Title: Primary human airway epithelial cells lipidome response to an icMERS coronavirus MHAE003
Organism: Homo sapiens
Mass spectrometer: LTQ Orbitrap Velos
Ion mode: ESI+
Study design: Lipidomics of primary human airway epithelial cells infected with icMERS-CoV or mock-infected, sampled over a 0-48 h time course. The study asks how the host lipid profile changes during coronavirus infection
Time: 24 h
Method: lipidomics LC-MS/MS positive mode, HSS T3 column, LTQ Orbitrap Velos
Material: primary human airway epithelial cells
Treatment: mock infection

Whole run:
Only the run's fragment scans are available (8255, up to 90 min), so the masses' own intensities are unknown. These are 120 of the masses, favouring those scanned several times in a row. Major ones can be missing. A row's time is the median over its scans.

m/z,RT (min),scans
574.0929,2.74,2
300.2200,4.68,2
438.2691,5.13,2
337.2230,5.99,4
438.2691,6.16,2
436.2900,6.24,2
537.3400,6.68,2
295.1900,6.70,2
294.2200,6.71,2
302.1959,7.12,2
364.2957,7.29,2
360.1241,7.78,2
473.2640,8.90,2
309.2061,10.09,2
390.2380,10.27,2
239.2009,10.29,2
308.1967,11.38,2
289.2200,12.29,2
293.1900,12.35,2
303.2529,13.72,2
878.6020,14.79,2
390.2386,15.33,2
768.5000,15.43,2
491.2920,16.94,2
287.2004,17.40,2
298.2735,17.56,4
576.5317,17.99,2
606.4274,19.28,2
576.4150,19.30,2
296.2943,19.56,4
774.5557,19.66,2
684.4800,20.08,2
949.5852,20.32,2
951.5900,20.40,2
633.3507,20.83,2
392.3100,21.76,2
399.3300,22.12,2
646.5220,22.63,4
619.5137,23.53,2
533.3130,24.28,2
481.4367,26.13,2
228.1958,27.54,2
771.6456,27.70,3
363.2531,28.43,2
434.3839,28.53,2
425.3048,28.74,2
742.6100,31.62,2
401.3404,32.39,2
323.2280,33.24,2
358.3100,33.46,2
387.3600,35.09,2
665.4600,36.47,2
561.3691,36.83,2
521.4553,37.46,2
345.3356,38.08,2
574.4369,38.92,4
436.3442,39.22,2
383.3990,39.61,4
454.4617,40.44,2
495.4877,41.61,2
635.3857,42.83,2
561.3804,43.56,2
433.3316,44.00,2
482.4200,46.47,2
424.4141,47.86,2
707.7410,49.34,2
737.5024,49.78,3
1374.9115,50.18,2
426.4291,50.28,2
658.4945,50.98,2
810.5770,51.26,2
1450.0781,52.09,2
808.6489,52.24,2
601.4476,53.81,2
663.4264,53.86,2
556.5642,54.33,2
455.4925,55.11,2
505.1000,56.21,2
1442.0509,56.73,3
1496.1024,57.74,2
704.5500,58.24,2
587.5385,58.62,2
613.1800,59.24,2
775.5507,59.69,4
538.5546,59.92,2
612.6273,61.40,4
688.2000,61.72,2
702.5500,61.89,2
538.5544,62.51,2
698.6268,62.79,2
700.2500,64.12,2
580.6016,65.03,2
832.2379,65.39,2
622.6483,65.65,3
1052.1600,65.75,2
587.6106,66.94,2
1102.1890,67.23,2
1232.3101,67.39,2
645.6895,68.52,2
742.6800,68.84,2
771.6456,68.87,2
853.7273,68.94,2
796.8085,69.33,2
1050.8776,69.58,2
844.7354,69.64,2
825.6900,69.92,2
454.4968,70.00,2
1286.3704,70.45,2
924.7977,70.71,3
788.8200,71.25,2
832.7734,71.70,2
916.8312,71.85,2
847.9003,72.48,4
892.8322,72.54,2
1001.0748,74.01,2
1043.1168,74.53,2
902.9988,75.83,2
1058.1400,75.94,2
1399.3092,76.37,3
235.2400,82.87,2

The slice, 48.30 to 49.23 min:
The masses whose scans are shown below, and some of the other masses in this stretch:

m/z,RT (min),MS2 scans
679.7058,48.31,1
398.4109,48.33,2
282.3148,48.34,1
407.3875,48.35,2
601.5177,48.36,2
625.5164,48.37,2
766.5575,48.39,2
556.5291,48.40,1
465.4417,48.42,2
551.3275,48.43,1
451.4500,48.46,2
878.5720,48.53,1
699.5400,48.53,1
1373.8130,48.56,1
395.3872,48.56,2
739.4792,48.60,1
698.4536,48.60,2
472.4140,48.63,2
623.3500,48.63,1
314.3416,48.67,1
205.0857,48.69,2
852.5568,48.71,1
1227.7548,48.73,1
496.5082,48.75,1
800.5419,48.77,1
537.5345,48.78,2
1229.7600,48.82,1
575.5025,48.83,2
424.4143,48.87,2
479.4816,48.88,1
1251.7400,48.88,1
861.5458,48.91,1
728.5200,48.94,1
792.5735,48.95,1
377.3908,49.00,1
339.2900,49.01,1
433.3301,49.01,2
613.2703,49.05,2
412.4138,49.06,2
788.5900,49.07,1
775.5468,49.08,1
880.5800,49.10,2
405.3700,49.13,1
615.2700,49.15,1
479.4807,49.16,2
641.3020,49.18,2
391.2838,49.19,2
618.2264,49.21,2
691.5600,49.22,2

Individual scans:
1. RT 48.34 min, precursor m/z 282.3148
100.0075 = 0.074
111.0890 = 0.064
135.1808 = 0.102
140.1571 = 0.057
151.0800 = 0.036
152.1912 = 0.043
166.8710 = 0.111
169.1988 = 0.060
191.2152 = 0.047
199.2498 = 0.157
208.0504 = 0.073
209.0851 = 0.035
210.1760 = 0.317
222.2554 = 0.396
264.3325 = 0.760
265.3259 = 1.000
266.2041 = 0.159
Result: Ion formula probably C19H40N+. A better scan would help confirm this. Some main peaks are unassigned, so the spectrum may be mixed.

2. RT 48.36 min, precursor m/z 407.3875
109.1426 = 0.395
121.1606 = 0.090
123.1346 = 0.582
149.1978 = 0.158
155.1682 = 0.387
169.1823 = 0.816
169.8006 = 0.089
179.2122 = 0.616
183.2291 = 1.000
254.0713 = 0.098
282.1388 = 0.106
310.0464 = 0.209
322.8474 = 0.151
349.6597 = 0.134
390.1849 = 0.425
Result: Ion formula C27H51O2+; adduct and structure open. A better scan would help confirm this. Some main peaks are unassigned, so the spectrum may be mixed.

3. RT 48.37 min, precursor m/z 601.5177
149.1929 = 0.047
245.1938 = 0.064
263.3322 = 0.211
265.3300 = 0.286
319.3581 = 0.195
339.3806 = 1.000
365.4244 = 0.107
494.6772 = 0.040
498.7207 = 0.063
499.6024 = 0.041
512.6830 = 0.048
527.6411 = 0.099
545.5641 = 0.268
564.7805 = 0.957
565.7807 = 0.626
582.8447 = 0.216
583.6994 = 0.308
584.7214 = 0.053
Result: Ion formula probably C39H69O4+. A better scan would help confirm this. Some main peaks are unassigned, so the spectrum may be mixed.

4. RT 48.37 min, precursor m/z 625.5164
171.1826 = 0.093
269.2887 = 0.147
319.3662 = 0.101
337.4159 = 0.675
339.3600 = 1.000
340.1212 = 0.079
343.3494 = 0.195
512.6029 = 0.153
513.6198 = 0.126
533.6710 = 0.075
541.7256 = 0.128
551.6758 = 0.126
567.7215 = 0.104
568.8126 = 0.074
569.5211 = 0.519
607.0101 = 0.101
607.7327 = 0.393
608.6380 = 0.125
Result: Ion formula C41H69O4+; adduct and structure open. A better scan would help confirm this.

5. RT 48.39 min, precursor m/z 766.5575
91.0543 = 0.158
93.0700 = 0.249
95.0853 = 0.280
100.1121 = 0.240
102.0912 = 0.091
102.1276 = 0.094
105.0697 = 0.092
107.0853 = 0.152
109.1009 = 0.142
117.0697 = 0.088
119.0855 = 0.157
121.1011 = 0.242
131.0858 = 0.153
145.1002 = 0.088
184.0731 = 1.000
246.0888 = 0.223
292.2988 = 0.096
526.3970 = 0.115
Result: Ion formula probably C40H81NO10P+. A better scan would help confirm this. Confidence 0.72.

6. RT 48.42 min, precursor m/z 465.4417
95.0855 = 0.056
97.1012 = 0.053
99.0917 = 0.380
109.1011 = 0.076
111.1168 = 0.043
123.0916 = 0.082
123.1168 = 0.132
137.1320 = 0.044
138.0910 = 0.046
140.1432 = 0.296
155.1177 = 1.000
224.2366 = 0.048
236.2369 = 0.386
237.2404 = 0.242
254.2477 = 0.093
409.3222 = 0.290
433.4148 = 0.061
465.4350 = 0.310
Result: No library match. Ranked ion formulas (unconfirmed): C29H57N2O2+, score 0.71. Low-mass fragments fit 140.1432 C9H18N+, 123.1168 C9H15+, 123.0916 C7H11N2+, 109.1011 C8H13+, 99.0917 C5H11N2+.

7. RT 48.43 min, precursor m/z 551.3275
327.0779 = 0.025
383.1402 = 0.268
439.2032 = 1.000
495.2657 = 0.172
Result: Assigned ions: 439.2032 C26H32O4P+, 383.1402 C22H24O4P+. Tentatively bis(2,4-ditert-butylphenyl) phenyl phosphate, CC(C)(C)c1ccc(OP(=O)(Oc2ccccc2)Oc2ccc(C(C)(C)C)cc2C(C)(C)C)c(C(C)(C)C)c1 or a related isomer (C34H47O4P, [M+H]+). Confidence 0.52. Likely class: Organic phosphoric acids and derivatives.
Ranked candidates for C34H47O4P [M+H]+: bis(2,4-ditert-butylphenyl) phenyl phosphate, CC(C)(C)c1ccc(OP(=O)(Oc2ccccc2)Oc2ccc(C(C)(C)C)cc2C(C)(C)C)c(C(C)(C)C)c1, p=0.34 | other, p=0.66

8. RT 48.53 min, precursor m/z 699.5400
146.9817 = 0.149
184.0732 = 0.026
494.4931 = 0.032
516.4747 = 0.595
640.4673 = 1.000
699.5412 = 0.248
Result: Assigned ions: 640.4673 C34H68NNaO6P+, 146.9817 C2H5NaO4P+. C37H77N2NaO6P+; most likely C37H77N2O6P as [M+Na]+. No structure assigned. Confidence 0.96.

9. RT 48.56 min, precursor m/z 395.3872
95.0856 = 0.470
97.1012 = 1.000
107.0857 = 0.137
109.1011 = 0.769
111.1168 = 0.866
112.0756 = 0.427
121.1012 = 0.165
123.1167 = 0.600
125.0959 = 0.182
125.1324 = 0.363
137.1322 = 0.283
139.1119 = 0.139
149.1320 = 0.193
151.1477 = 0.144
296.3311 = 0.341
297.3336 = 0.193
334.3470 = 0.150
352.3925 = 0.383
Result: C26H51O2+; most likely C26H50O2 as [M+H]+. No structure assigned. Confidence 0.73.

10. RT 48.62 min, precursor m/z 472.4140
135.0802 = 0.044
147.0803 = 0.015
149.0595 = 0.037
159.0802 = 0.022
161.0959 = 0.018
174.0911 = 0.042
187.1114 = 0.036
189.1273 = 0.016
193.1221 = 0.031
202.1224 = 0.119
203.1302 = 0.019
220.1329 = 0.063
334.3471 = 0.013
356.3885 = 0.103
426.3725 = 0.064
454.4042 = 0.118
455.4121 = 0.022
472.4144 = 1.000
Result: Ion formula probably C31H54NO2+. Confidence 0.63.

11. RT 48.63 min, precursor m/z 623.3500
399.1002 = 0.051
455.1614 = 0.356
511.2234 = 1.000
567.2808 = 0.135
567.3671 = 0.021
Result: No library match. Ranked ion formulas (unconfirmed): C44H47O3+, score 0.23.

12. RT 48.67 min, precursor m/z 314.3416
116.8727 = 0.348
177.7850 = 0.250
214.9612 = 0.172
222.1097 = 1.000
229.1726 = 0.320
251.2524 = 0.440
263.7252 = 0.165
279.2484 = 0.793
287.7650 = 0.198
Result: Ion formula C20H44NO+; adduct and structure open. A better scan would help confirm this. Some main peaks are unassigned, so the spectrum may be mixed.

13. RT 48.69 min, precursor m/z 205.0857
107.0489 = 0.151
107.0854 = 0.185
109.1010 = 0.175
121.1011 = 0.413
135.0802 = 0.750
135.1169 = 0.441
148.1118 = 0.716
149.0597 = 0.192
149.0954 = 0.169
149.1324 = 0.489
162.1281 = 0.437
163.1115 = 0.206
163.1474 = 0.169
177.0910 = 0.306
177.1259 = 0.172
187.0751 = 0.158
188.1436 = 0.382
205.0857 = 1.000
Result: Ion formula C12H13O3+; adduct and structure open. A better scan would help confirm this.

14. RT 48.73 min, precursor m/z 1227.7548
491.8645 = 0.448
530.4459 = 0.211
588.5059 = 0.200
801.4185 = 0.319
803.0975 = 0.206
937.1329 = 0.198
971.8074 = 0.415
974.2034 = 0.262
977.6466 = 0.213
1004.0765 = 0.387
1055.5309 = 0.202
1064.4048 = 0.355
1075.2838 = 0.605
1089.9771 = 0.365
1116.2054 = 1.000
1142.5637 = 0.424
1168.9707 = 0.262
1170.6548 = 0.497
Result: Ion formula probably C60H111N2O23+. This ion alone may not settle the call. Some main peaks are unassigned, so the spectrum may be mixed.

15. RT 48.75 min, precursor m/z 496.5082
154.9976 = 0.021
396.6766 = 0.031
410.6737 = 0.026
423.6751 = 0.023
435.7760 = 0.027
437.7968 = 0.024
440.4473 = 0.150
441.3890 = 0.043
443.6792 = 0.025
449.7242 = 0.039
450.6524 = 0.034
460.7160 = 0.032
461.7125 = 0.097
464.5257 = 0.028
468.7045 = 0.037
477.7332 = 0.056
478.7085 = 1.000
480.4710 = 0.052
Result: Ion formula probably C32H66NO2+. A better scan would help confirm this.

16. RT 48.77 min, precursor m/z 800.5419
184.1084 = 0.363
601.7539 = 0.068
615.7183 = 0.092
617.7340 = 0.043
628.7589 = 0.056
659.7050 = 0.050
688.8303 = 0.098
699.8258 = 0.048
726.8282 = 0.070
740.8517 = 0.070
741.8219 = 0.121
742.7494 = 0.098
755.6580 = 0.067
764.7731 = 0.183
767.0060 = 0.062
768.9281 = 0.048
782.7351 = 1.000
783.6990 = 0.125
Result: Ion formula probably C43H79NO10P+. Some main peaks are unassigned, so the spectrum may be mixed.

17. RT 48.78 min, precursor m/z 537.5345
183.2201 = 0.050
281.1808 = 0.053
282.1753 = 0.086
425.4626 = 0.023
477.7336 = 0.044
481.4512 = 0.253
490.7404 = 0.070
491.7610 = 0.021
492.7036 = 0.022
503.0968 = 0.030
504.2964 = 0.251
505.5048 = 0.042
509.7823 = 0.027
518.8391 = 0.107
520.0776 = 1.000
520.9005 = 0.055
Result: Ion formula probably C34H69N2O2+. A better scan would help confirm this.

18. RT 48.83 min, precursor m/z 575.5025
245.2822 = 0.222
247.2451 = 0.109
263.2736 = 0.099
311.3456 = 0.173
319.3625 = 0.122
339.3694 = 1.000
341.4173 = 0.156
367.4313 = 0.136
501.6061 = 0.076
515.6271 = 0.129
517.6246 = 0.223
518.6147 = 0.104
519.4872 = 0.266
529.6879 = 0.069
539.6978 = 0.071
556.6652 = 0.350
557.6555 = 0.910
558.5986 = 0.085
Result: Ion formula probably C37H67O4+. A better scan would help confirm this. Some main peaks are unassigned, so the spectrum may be mixed.

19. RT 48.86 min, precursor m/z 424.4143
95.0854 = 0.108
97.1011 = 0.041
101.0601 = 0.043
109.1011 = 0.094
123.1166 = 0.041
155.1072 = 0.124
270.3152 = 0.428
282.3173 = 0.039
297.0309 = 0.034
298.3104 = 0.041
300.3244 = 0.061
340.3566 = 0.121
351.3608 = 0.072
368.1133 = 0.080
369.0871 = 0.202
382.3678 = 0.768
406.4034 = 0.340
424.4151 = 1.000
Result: Ion formula C27H54NO2+; adduct and structure open. Confidence 0.98.
Ranked candidates for C27H53NO2 [M+H]+: CCCCCCCCCCCCCCCCCCNC(=O)CCCCCCCC=O (in silico), p=0.13 | other, p=0.87

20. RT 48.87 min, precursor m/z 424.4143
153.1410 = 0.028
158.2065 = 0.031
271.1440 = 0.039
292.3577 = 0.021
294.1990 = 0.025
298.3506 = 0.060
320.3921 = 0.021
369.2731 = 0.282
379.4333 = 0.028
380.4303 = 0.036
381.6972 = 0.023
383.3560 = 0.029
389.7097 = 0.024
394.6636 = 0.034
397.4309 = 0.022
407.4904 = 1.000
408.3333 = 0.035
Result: Ion formula C27H54NO2+; adduct and structure open. A better scan would help confirm this. Some main peaks are unassigned, so the spectrum may be mixed.

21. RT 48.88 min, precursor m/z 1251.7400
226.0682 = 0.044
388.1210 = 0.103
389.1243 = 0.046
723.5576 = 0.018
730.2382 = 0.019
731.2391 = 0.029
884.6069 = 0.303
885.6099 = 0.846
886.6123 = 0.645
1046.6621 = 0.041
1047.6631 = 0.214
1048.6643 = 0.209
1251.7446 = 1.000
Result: Ion formula probably C60H110N2NaO23+. What was isolated is the M+2 isotope of that ion. Confidence 0.65.

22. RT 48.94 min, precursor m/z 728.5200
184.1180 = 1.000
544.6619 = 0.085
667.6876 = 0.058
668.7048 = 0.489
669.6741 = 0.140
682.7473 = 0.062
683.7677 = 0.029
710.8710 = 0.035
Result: Ion formula probably C40H75NO8P+. A better scan would help confirm this. Some main peaks are unassigned, so the spectrum may be mixed.

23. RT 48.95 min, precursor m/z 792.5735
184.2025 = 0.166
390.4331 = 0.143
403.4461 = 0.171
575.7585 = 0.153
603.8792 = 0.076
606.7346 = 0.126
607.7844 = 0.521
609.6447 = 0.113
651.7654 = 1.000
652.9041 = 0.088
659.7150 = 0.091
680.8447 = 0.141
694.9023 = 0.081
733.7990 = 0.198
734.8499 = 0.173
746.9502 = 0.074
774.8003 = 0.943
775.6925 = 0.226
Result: Ion formula probably C42H83NO10P+. Some main peaks are unassigned, so the spectrum may be mixed.

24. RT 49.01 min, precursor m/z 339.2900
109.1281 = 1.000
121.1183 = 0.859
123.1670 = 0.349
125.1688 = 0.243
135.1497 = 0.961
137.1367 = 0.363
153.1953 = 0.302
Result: Ion formula probably C21H39O3+. A better scan would help confirm this. Some main peaks are unassigned, so the spectrum may be mixed.

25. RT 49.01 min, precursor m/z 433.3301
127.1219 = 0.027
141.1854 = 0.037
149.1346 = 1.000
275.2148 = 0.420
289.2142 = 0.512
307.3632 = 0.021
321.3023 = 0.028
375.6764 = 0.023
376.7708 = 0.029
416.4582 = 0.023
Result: Ion formula probably C27H45O4+. Some main peaks are unassigned, so the spectrum may be mixed.

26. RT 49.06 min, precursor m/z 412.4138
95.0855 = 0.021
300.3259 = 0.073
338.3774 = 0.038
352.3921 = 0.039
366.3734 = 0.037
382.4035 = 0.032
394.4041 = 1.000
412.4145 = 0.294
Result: Fragments: 394.4041 C26H52NO+, 300.3259 C19H42NO+. C26H54NO2+; most likely C26H53NO2 as [M+H]+. No structure assigned. Confidence 0.95.

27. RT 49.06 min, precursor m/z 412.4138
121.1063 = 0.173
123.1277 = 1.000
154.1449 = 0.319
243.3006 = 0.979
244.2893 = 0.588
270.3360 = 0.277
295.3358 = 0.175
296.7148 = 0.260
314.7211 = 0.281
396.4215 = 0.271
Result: Ion formula probably C26H54NO2+. Some main peaks are unassigned, so the spectrum may be mixed.

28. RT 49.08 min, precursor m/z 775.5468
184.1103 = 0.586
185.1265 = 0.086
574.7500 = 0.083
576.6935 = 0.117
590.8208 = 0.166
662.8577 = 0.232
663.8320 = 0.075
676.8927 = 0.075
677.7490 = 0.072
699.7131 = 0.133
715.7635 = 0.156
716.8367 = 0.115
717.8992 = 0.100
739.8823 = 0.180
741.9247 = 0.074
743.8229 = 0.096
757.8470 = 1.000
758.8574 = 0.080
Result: Ion formula probably C42H80O10P+. A better scan would help confirm this. Some main peaks are unassigned, so the spectrum may be mixed.

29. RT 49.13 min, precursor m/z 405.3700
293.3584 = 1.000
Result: Ion formula probably C25H50NaO2+. Some main peaks are unassigned, so the spectrum may be mixed.

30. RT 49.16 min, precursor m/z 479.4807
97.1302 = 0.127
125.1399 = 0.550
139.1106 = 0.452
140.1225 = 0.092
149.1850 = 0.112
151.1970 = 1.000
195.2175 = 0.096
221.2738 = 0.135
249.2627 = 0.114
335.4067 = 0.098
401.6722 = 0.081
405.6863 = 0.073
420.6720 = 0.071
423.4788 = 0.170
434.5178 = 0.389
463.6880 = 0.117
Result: Ion formula probably C32H63O2+. A better scan would help confirm this. Some main peaks are unassigned, so the spectrum may be mixed.

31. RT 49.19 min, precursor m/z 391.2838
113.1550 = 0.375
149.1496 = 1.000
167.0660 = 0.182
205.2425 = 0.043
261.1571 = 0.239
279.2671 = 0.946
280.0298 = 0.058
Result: Ion formula probably C24H39O4+. A better scan would help confirm this. Some main peaks are unassigned, so the spectrum may be mixed.

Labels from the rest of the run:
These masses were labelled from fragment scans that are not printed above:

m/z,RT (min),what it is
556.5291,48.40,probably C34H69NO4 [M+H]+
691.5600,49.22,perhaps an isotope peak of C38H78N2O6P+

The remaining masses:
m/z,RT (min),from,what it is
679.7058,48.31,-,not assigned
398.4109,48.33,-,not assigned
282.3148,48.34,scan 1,tentatively C19H40N+ (the spectrum may be mixed)
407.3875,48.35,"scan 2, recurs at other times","probably C27H51O2+ (the spectrum may be mixed) (perhaps background, or a peak's tail)"
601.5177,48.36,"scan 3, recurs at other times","tentatively C39H69O4+ (the spectrum may be mixed) (perhaps background, or a peak's tail)"
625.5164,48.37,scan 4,probably C41H69O4+
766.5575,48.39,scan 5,tentatively C40H81NO10P+
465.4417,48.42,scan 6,not assigned
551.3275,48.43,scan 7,"tentatively bis(2,4-ditert-butylphenyl) phenyl phosphate or an isomer, C34H47O4P [M+H]+, usually a lab contaminant"
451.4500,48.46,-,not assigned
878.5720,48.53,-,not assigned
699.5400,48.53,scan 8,probably C37H77N2O6P [M+Na]+
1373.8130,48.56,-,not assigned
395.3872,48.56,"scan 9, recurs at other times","probably C26H50O2 [M+H]+ (perhaps background, or a peak's tail)"
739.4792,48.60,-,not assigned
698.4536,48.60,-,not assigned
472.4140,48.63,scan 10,tentatively C31H54NO2+
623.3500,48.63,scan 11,not assigned
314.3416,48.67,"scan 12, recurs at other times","probably C20H44NO+ (the spectrum may be mixed) (perhaps background, or a peak's tail)"
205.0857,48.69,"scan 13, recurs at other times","probably C12H13O3+ (perhaps background, or a peak's tail)"
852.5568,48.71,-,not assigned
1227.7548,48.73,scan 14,tentatively C60H111N2O23+ (the spectrum may be mixed)
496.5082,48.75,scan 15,tentatively C32H66NO2+
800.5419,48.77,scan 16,tentatively C43H79NO10P+ (the spectrum may be mixed)
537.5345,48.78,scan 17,tentatively C34H69N2O2+
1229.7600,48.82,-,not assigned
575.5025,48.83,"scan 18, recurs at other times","tentatively C37H67O4+ (the spectrum may be mixed) (perhaps background, or a peak's tail)"
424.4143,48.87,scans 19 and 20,C27H54NO2+
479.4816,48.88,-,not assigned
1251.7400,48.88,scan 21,perhaps an isotope peak of C60H110N2NaO23+
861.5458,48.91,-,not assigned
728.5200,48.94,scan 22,tentatively C40H75NO8P+ (the spectrum may be mixed)
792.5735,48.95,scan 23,tentatively C42H83NO10P+ (the spectrum may be mixed)
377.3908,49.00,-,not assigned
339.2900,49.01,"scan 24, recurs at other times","tentatively C21H39O3+ (the spectrum may be mixed) (perhaps background, or a peak's tail)"
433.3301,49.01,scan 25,tentatively C27H45O4+ (the spectrum may be mixed)
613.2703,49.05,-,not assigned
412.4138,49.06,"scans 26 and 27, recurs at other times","probably C26H53NO2 [M+H]+ (perhaps background, or a peak's tail)"
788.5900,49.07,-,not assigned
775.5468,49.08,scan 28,tentatively C42H80O10P+ (the spectrum may be mixed)
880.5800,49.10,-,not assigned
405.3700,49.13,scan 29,tentatively C25H50NaO2+ (the spectrum may be mixed)
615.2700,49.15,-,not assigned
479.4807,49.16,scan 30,tentatively C32H63O2+ (the spectrum may be mixed)
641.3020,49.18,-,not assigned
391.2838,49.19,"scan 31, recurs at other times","tentatively C24H39O4+ (the spectrum may be mixed) (perhaps background, or a peak's tail)"
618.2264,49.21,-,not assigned